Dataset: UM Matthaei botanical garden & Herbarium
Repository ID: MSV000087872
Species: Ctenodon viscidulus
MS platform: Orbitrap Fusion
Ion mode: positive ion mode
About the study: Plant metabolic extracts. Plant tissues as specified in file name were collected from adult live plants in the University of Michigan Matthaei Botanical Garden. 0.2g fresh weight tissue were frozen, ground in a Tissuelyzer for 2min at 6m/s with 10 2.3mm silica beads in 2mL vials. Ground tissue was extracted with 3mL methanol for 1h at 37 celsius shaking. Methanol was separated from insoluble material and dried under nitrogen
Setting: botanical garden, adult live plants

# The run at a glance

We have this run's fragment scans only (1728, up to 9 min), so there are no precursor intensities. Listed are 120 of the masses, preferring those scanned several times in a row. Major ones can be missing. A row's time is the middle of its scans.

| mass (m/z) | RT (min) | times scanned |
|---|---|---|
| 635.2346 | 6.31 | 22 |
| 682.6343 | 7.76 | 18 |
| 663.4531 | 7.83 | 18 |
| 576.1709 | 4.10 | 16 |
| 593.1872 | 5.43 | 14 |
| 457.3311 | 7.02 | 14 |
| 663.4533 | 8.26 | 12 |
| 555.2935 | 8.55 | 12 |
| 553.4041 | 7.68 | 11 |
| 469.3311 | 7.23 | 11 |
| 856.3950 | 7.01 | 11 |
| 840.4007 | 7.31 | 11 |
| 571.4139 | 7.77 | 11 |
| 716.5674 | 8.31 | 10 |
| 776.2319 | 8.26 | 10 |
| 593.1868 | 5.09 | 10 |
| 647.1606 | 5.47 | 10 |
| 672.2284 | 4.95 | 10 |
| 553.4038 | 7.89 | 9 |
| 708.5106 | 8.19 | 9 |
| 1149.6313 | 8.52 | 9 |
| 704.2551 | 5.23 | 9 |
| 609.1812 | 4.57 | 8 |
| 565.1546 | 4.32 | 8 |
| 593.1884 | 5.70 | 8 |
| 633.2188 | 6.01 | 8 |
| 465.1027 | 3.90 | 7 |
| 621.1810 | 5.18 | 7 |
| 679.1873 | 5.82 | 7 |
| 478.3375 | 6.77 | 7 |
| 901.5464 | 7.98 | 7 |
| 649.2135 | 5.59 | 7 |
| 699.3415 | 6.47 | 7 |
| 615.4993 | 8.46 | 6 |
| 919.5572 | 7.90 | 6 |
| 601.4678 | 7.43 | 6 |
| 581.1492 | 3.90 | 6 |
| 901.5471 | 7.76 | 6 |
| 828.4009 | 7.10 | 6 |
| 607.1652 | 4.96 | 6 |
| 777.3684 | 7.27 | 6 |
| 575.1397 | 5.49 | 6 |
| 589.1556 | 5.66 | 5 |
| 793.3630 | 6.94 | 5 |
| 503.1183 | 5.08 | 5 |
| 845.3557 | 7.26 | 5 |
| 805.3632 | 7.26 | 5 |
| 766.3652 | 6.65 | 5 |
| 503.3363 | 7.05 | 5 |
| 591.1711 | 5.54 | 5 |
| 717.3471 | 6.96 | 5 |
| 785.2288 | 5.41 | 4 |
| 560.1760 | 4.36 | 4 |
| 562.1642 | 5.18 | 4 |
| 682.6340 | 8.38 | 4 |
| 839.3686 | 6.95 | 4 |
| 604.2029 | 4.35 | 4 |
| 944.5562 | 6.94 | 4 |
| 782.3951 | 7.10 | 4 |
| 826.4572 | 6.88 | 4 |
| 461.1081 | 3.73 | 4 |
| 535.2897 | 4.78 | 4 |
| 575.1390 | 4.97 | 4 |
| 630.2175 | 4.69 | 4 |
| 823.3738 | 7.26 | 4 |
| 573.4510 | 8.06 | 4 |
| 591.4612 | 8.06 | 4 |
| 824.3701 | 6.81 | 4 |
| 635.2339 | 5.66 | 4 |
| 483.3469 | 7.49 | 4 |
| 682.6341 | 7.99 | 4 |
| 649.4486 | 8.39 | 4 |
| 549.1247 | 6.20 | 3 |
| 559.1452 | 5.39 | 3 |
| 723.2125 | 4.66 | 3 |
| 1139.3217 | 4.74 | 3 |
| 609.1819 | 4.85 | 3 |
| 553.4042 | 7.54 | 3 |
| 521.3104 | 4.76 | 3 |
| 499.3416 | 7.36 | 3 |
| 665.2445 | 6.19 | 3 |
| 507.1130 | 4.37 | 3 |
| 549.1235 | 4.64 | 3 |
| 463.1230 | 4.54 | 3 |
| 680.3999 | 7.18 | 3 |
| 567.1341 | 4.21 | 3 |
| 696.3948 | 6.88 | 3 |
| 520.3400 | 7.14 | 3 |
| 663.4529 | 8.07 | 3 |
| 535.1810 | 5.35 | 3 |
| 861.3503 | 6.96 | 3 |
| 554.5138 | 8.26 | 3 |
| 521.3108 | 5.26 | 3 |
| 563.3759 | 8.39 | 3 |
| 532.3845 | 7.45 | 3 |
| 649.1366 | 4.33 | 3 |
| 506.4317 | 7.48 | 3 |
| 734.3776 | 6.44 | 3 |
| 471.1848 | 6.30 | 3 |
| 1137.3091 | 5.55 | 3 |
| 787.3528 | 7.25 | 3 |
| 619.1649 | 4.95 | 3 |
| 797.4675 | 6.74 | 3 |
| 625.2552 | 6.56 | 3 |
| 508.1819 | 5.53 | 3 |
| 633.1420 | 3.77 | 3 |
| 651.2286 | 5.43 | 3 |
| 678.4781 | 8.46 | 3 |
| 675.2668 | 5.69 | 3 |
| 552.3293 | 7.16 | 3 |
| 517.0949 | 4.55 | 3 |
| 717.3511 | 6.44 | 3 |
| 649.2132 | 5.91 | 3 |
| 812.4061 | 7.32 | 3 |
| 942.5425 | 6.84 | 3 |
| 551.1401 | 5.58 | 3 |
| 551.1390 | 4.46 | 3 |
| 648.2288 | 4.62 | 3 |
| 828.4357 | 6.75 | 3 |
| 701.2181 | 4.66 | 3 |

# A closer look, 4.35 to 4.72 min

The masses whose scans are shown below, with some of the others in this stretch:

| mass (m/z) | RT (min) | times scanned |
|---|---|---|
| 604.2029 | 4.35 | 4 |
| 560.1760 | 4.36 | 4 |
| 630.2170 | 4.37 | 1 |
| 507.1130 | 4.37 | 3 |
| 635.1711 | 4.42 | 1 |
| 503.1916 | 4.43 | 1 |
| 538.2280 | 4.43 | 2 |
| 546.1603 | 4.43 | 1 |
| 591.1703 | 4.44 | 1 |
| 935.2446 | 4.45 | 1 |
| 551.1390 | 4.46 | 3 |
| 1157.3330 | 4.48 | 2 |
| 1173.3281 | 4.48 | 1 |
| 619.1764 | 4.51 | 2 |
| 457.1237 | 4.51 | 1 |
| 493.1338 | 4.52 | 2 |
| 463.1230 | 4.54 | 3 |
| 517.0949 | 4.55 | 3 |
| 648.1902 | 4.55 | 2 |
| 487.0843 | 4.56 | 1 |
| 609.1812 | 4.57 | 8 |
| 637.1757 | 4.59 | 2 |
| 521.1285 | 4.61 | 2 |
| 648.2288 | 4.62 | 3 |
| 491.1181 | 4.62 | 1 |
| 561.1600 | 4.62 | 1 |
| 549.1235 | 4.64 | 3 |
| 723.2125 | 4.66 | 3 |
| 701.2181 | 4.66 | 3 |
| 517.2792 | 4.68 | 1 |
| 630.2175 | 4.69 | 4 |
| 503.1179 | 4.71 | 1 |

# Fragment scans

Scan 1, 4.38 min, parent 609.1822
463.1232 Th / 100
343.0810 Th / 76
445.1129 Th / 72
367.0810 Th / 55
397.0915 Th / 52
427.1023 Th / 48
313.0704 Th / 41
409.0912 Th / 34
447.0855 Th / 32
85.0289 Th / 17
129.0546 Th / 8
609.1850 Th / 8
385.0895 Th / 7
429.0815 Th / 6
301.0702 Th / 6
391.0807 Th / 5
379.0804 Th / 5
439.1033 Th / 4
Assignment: [M+H]+ of C28H32O15; a weak lead is COc1cc(-c2cc(=O)c3c(O)c(C4OC(CO)C(O)C(O)C4OC4OC(C)C(O)C(O)C4O)c(O)cc3o2)ccc1O or something close to it.
Fragment ions: 85.0289: C4H5O2+; 129.0546: C6H9O3+; 301.0702: C16H13O6+; 313.0704: C17H13O6+; 343.0810: C18H15O7+; 367.0810: C20H15O7+; 397.0915: C21H17O8+; 427.1023: C22H19O9+; 429.0815: C21H17O10+; 445.1129: C22H21O10+; 463.1232: C22H23O11+; 609.1850: precursor
Possible structures for C28H32O15 [M+H]+ (probability): 0.08 COc1cc(-c2cc(=O)c3c(O)c(C4OC(CO)C(O)C(O)C4OC4OC(C)C(O)C(O)C4O)c(O)cc3o2)ccc1O; 0.05 COc1ccc(-c2cc(=O)c3c(O)c(C4OC(CO)C(O)C(O)C4OC4OC(C)C(O)C(O)C4O)c(O)cc3o2)cc1O (in silico); 0.03 COc1cc2oc(-c3ccc(O)c(O)c3)cc(=O)c2c(O)c1C1OC(CO)C(O)C(O)C1OC1OC(C)C(O)C(O)C1O; 0.84 none of these

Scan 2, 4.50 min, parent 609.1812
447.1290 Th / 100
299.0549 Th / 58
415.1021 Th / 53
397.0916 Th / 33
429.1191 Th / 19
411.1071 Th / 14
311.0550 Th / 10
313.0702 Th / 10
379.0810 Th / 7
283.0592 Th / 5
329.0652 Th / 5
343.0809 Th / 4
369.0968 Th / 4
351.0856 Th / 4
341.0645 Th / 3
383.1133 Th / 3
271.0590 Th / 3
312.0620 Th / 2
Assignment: C28H33O15+; most likely C28H32O15 as [M+H]+. No structure assigned.
Fragment ions: 283.0592: C16H11O5+; 299.0549: C16H11O6+; 311.0550: C17H11O6+; 313.0702: C17H13O6+; 329.0652: C17H13O7+; 343.0809: C18H15O7+; 397.0916: C21H17O8+; 411.1071: C22H19O8+; 415.1021: C21H19O9+; 429.1191: C22H21O9+; 447.1290: C22H23O10+

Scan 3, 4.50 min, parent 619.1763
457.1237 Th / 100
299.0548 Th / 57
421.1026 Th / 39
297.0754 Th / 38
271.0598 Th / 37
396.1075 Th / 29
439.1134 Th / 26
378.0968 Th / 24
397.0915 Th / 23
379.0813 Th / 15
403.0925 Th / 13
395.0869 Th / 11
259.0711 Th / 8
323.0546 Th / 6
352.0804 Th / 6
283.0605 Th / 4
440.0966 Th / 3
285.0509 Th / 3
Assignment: Losses from the precursor: C6H10O5 to 457.1237, C6H12O6 to 439.1134. Ranked ion formulas (unconfirmed): C20H37N4O14P2+, score 0.14; C28H31N2O14+, score 0.12. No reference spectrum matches.

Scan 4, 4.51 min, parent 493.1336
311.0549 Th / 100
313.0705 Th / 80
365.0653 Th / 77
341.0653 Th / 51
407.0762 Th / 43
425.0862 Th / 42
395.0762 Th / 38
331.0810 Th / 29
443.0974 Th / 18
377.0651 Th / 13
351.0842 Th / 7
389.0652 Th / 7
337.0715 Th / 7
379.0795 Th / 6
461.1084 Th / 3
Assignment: The ion is C23H25O12+.
Fragment ions: 311.0549: C17H11O6+; 313.0705: C17H13O6+; 331.0810: C17H15O7+; 341.0653: C18H13O7+; 365.0653: C20H13O7+; 377.0651: C21H13O7+; 389.0652: C22H13O7+; 395.0762: C21H15O8+; 407.0762: C22H15O8+; 425.0862: C22H17O9+; 443.0974: C22H19O10+

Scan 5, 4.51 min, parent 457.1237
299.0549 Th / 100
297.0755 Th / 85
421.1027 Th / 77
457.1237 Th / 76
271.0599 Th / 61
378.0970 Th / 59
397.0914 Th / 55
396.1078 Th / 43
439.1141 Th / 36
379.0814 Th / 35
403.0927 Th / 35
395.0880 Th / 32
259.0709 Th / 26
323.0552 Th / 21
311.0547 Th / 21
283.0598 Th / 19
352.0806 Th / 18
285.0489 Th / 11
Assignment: C22H21N2O9+; most likely C22H20N2O9 as [M+H]+. No structure assigned.
Fragment ions: 259.0709: C13H11N2O4+; 271.0599: C15H11O5+; 283.0598: C16H11O5+; 285.0489: C11H11NO8+•; 297.0755: C17H13O5+; 299.0549: C16H11O6+; 311.0547: C17H11O6+; 323.0552: C18H11O6+; 352.0806: C19H14NO6+; 378.0970: C21H16NO6+ (CH5NO3 lost); 379.0814: C21H15O7+ (CH6N2O2 lost); 395.0880: C20H15N2O7+ (C2H6O2 lost); 396.1078: C21H18NO7+ (CH3NO2 lost); 397.0914: C21H17O8+ (CH4N2O lost); 403.0927: C22H15N2O6+ (3 H2O lost); 421.1027: C22H17N2O7+ (2 H2O lost); 439.1141: C22H19N2O8+ (H2O lost); 457.1237: precursor

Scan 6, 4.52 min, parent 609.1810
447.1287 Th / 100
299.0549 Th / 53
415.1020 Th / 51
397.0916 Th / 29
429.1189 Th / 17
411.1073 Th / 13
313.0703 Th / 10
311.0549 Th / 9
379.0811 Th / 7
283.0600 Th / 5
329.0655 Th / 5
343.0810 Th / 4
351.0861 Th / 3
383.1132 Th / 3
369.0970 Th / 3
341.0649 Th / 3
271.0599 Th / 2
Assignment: C28H33O15+; most likely C28H32O15 as [M+H]+. No structure assigned.
Fragment ions: 283.0600: C16H11O5+; 299.0549: C16H11O6+; 311.0549: C17H11O6+; 313.0703: C17H13O6+; 329.0655: C17H13O7+; 343.0810: C18H15O7+; 397.0916: C21H17O8+; 411.1073: C22H19O8+; 415.1020: C21H19O9+; 429.1189: C22H21O9+; 447.1287: C22H23O10+

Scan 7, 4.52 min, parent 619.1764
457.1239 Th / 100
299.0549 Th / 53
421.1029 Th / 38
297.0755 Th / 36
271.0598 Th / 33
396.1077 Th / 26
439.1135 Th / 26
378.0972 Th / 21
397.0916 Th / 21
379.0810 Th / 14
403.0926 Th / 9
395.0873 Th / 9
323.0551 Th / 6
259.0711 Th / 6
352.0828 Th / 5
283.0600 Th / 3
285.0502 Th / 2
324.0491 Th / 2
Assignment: Losses from the precursor: C6H10O5 to 457.1239, C6H12O6 to 439.1135. Ranked ion formulas (unconfirmed): C28H31N2O14+, score 0.32. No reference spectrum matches.

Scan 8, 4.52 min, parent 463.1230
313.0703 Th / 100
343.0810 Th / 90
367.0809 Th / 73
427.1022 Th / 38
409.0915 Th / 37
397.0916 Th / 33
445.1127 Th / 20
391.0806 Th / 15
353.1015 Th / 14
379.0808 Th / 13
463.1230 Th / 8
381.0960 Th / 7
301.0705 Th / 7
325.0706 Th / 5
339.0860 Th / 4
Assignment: The ion is C22H23O11+. Class: Flavonoids.
Fragment ions: 301.0705: C16H13O6+; 313.0703: C17H13O6+; 325.0706: C18H13O6+; 339.0860: C19H15O6+; 343.0810: C18H15O7+; 353.1015: C20H17O6+; 367.0809: C20H15O7+; 379.0808: C21H15O7+; 381.0960: C21H17O7+; 391.0806: C22H15O7+; 397.0916: C21H17O8+; 409.0915: C22H17O8+ (3 H2O lost); 427.1022: C22H19O9+ (2 H2O lost); 445.1127: C22H21O10+ (H2O lost); 463.1230: precursor

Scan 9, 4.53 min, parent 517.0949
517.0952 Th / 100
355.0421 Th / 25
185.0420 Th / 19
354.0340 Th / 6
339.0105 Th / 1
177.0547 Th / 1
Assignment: [M+Na]+ of C22H22O13; a weak lead is Laricitrin 3-O-glucoside, COc1cc(-c2oc3cc(O)cc(O)c3c(=O)c2OC2OC(CO)C(O)C(O)C2O)cc(O)c1O or something close to it.
Fragment ions: 185.0420: C6H10NaO5+; 339.0105: C15H8NaO8+; 354.0340: C16H11NaO8+•; 355.0421: C16H12NaO8+; 517.0952: precursor
Possible structures for C22H22O13 [M+Na]+ (probability): 0.11 Laricitrin 3-O-glucoside, COc1cc(-c2oc3cc(O)cc(O)c3c(=O)c2OC2OC(CO)C(O)C(O)C2O)cc(O)c1O; 0.03 COc1c(O)cc2oc(-c3ccc(O)c(O)c3)c(OC3OC(CO)C(O)C(O)C3O)c(=O)c2c1O; 0.86 none of these

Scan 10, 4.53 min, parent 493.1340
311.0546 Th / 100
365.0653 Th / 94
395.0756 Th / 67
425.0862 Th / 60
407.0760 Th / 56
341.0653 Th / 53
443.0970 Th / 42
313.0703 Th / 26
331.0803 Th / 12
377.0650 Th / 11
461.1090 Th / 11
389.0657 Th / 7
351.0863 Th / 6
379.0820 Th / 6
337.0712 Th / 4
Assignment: The ion is C23H25O12+.
Fragment ions: 311.0546: C17H11O6+; 313.0703: C17H13O6+; 331.0803: C17H15O7+; 341.0653: C18H13O7+; 351.0863: C20H15O6+; 365.0653: C20H13O7+; 377.0650: C21H13O7+; 379.0820: C21H15O7+; 389.0657: C22H13O7+; 395.0756: C21H15O8+; 407.0760: C22H15O8+; 425.0862: C22H17O9+; 443.0970: C22H19O10+; 461.1090: C22H21O11+ (CH4O lost)

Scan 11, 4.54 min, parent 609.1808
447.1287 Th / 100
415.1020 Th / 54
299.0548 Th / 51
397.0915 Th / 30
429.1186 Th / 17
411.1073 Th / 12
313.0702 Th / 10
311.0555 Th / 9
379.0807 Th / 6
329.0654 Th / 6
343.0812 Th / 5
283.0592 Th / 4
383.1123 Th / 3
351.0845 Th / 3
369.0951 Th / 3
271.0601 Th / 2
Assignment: C28H33O15+; most likely C28H32O15 as [M+H]+. No structure assigned.
Fragment ions: 283.0592: C16H11O5+; 299.0548: C16H11O6+; 311.0555: C17H11O6+; 313.0702: C17H13O6+; 329.0654: C17H13O7+; 343.0812: C18H15O7+; 397.0915: C21H17O8+; 411.1073: C22H19O8+; 415.1020: C21H19O9+; 429.1186: C22H21O9+; 447.1287: C22H23O10+

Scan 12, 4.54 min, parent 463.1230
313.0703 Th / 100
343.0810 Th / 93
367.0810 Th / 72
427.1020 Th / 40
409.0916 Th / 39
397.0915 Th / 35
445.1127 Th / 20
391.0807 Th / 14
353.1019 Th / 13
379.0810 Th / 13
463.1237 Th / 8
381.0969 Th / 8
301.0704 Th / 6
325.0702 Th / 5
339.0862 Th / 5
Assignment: The ion is C22H23O11+.
Fragment ions: 301.0704: C16H13O6+; 313.0703: C17H13O6+; 325.0702: C18H13O6+; 339.0862: C19H15O6+; 343.0810: C18H15O7+; 353.1019: C20H17O6+; 367.0810: C20H15O7+; 379.0810: C21H15O7+; 381.0969: C21H17O7+; 391.0807: C22H15O7+; 397.0915: C21H17O8+; 409.0916: C22H17O8+ (3 H2O lost); 427.1020: C22H19O9+ (2 H2O lost); 445.1127: C22H21O10+ (H2O lost); 463.1237: precursor

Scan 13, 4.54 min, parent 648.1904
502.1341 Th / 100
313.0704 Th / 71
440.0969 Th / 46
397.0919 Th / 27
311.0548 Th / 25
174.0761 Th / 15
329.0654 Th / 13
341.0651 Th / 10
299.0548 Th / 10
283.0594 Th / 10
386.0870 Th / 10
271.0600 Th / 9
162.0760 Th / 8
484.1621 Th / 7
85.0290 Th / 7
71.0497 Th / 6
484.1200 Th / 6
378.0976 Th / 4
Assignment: Ion formula probably C30H34NO15+.
Fragment ions: 71.0497: C4H7O+; 85.0290: C4H5O2+; 162.0760: C6H12NO4+; 174.0761: C7H12NO4+; 271.0600: C15H11O5+; 283.0594: C16H11O5+; 299.0548: C16H11O6+; 311.0548: C17H11O6+; 313.0704: C17H13O6+; 329.0654: C17H13O7+; 341.0651: C18H13O7+; 378.0976: C21H16NO6+; 386.0870: C19H16NO8+; 397.0919: C21H17O8+; 440.0969: C22H18NO9+; 484.1621: C25H26NO9+; 502.1341: C24H24NO11+

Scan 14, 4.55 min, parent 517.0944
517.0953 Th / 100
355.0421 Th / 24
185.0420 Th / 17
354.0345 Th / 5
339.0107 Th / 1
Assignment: [M+Na]+ of C22H22O13; a weak lead is Laricitrin 3-O-glucoside, COc1cc(-c2oc3cc(O)cc(O)c3c(=O)c2OC2OC(CO)C(O)C(O)C2O)cc(O)c1O or something close to it.
Fragment ions: 185.0420: C6H10NaO5+; 339.0107: C15H8NaO8+; 354.0345: C16H11NaO8+•; 355.0421: C16H12NaO8+; 517.0953: precursor
Possible structures for C22H22O13 [M+Na]+ (probability): 0.11 Laricitrin 3-O-glucoside, COc1cc(-c2oc3cc(O)cc(O)c3c(=O)c2OC2OC(CO)C(O)C(O)C2O)cc(O)c1O; 0.03 COc1c(O)cc2oc(-c3ccc(O)c(O)c3)c(OC3OC(CO)C(O)C(O)C3O)c(=O)c2c1O; 0.86 none of these

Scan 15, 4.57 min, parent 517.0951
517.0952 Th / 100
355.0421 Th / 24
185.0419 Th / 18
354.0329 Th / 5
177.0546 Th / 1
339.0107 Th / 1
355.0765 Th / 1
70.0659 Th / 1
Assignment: [M+Na]+ of C22H22O13; a weak lead is Laricitrin 3-O-glucoside, COc1cc(-c2oc3cc(O)cc(O)c3c(=O)c2OC2OC(CO)C(O)C(O)C2O)cc(O)c1O or something close to it. Class: Flavonoids.
Fragment ions: 177.0546: C10H9O3+; 185.0419: C6H10NaO5+; 339.0107: C15H8NaO8+; 355.0421: C16H12NaO8+; 517.0952: precursor
Possible structures for C22H22O13 [M+Na]+ (probability): 0.11 Laricitrin 3-O-glucoside, COc1cc(-c2oc3cc(O)cc(O)c3c(=O)c2OC2OC(CO)C(O)C(O)C2O)cc(O)c1O; 0.03 COc1c(O)cc2oc(-c3ccc(O)c(O)c3)c(OC3OC(CO)C(O)C(O)C3O)c(=O)c2c1O; 0.86 none of these

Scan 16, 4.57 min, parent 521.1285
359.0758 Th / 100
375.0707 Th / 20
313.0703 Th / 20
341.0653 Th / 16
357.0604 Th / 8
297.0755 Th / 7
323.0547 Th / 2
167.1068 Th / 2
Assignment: Ion formula probably C24H25O13+.
Fragment ions: 297.0755: C17H13O5+; 313.0703: C17H13O6+; 341.0653: C18H13O7+; 357.0604: C18H13O8+; 359.0758: C18H15O8+; 375.0707: C18H15O9+

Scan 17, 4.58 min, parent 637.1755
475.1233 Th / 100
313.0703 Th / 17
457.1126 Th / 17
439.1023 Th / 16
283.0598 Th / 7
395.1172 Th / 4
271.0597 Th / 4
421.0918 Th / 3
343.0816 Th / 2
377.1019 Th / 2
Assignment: C29H33O16+; most likely C29H32O16 as [M+H]+. No structure assigned. Class: Flavonoids.
Fragment ions: 283.0598: C16H11O5+; 313.0703: C17H13O6+; 395.1172: C15H23O12+; 439.1023: C23H19O9+; 457.1126: C23H21O10+; 475.1233: C23H23O11+

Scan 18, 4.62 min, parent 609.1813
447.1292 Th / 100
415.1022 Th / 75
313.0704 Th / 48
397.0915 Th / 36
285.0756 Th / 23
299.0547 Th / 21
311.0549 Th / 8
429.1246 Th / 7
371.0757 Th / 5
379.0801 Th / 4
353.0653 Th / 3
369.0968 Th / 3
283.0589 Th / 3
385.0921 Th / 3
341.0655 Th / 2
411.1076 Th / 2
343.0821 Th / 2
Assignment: C28H33O15+; most likely C28H32O15 as [M+H]+. No structure assigned.
Fragment ions: 285.0756: C16H13O5+; 299.0547: C16H11O6+; 311.0549: C17H11O6+; 313.0704: C17H13O6+; 371.0757: C19H15O8+; 397.0915: C21H17O8+; 415.1022: C21H19O9+; 429.1246: C15H25O14+; 447.1292: C22H23O10+

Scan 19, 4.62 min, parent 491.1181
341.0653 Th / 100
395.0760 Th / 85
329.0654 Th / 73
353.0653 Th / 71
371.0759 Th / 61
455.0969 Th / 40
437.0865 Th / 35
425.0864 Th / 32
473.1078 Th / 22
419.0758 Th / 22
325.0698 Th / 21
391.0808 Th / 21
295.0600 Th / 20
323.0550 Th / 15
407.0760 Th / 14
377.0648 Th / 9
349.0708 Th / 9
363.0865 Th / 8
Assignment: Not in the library, but it fragments like Swertiajaponin (COc1cc2oc(-c3ccc(O)c(O)c3)cc(=O)c2c(O)c1C1OC(CO)C(O)C(O)C1O) offset by +27.9949 = +CO. Likely C23H22O12, observed as [M+H]+. The link is tentative.
Fragment ions: 323.0550: C18H11O6+; 325.0698: C18H13O6+; 329.0654: C17H13O7+; 341.0653: C18H13O7+; 353.0653: C19H13O7+; 363.0865: C21H15O6+; 371.0759: C19H15O8+; 391.0808: C22H15O7+; 395.0760: C21H15O8+; 407.0760: C22H15O8+; 419.0758: C23H15O8+; 425.0864: C22H17O9+; 437.0865: C23H17O9+ (3 H2O lost); 455.0969: C23H19O10+ (2 H2O lost); 473.1078: C23H21O11+ (H2O lost)

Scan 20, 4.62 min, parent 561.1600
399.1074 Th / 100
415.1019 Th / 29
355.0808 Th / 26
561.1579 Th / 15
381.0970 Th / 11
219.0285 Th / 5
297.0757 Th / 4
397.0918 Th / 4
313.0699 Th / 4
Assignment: The ion is C27H29O13+. Class: Flavonoids.
Fragment ions: 219.0285: C11H7O5+; 297.0757: C17H13O5+; 355.0808: C19H15O7+; 381.0970: C21H17O7+; 399.1074: C21H19O8+; 415.1019: C21H19O9+; 561.1579: precursor

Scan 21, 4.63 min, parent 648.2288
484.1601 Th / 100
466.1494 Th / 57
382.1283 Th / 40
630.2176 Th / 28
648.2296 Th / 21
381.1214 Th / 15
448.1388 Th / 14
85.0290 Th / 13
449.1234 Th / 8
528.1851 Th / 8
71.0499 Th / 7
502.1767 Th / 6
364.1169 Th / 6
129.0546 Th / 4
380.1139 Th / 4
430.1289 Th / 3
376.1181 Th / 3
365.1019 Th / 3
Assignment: C31H38NO14+; most likely C31H37NO14 as [M+H]+. No structure assigned.
Fragment ions: 71.0499: C4H7O+; 85.0290: C4H5O2+; 129.0546: C6H9O3+; 364.1169: C21H18NO5+; 380.1139: C21H18NO6+; 381.1214: C21H19NO6+•; 382.1283: C21H20NO6+; 448.1388: C22H24O10+•; 466.1494: C25H24NO8+; 484.1601: C25H26NO9+; 528.1851: C27H30NO10+; 630.2176: C31H36NO13+ (H2O lost); 648.2296: precursor

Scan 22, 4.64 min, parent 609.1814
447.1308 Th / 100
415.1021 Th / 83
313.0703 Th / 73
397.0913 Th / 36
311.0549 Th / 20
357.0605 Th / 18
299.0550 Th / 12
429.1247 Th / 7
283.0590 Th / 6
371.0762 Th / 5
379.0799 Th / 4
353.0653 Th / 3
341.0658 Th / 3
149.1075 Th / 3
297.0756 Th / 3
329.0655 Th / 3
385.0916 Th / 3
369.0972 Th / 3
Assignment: C28H33O15+; most likely C28H32O15 as [M+H]+. No structure assigned.
Fragment ions: 283.0590: C16H11O5+; 299.0550: C16H11O6+; 311.0549: C17H11O6+; 313.0703: C17H13O6+; 357.0605: C18H13O8+; 371.0762: C19H15O8+; 397.0913: C21H17O8+; 415.1021: C21H19O9+; 429.1247: C15H25O14+; 447.1308: C22H23O10+

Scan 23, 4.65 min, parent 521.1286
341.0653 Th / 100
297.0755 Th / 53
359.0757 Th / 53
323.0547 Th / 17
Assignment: C24H25O13+; most likely C24H24O13 as [M+H]+. No structure assigned.
Fragment ions: 297.0755: C17H13O5+; 323.0547: C18H11O6+; 341.0653: C18H13O7+; 359.0757: C18H15O8+

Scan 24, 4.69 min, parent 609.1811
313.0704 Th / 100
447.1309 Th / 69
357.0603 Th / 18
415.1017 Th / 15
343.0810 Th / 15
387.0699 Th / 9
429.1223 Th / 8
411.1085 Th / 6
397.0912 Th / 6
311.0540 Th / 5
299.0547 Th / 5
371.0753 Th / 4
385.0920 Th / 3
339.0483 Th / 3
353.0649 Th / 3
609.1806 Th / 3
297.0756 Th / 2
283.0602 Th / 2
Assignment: C28H33O15+; most likely C28H32O15 as [M+H]+. No structure assigned.
Fragment ions: 299.0547: C16H11O6+; 311.0540: C17H11O6+; 313.0704: C17H13O6+; 343.0810: C18H15O7+; 357.0603: C18H13O8+; 387.0699: C19H15O9+; 397.0912: C21H17O8+; 411.1085: C22H19O8+; 415.1017: C21H19O9+; 429.1223: C15H25O14+; 447.1309: C22H23O10+; 609.1806: precursor

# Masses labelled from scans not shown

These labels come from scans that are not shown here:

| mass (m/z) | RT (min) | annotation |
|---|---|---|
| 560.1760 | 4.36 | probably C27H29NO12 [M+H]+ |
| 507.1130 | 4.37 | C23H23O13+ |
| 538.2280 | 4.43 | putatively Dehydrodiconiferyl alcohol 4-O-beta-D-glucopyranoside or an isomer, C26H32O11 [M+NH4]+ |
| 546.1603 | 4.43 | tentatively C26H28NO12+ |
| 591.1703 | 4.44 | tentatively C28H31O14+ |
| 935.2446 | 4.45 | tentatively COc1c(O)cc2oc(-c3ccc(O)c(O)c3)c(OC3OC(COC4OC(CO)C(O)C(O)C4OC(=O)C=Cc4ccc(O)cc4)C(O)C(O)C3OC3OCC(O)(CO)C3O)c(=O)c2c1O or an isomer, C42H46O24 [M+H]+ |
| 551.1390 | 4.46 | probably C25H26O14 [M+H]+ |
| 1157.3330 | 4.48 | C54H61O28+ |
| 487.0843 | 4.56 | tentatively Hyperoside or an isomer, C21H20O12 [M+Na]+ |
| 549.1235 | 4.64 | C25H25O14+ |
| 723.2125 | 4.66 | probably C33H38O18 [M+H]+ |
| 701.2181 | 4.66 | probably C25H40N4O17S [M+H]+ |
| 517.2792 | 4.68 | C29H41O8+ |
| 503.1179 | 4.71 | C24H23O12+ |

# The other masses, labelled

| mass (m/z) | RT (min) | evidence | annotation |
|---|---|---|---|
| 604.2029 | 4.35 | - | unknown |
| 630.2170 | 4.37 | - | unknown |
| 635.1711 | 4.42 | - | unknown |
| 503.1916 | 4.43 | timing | probably [M+H-H2O]+ of the molecule that gives 538.2280 (C26H32O11) |
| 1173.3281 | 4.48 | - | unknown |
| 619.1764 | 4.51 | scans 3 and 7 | unknown |
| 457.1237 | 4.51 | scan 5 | probably C22H20N2O9 [M+H]+ |
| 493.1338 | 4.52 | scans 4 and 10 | C23H25O12+ |
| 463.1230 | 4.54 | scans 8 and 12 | C22H23O11+ |
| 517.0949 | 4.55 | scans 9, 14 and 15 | tentatively Laricitrin 3-O-glucoside or an isomer, C22H22O13 [M+Na]+ |
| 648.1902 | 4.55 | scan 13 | tentatively C30H34NO15+ |
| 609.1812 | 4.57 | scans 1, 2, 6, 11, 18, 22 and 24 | tentatively COc1cc(-c2cc(=O)c3c(O)c(C4OC(CO)C(O)C(O)C4OC4OC(C)C(O)C(O)C4O)c(O)cc3o2)ccc1O or an isomer, C28H32O15 [M+H]+ |
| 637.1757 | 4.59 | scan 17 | probably C29H32O16 [M+H]+ |
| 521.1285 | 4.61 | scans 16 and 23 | probably C24H24O13 [M+H]+ |
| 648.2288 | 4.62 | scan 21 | probably C31H37NO14 [M+H]+ |
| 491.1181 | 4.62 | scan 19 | probably C23H22O12 [M+H]+ |
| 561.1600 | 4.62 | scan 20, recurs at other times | C27H29O13+ (perhaps background, or a peak's tail) |
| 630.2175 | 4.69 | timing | probably [M+H-H2O]+ of the molecule that gives 648.2288 (C31H37NO14) |

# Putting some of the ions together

- At 4.43 min, 2 masses probably come from one molecule, putatively Dehydrodiconiferyl alcohol 4-O-beta-D-glucopyranoside or an isomer (C26H32O11): 538.2280 [M+NH4]+ and 503.1916 [M+H-H2O]+.
- At 4.62 min, 2 masses probably come from one molecule, C31H37NO14: 648.2288 [M+H]+ and 630.2175 [M+H-H2O]+.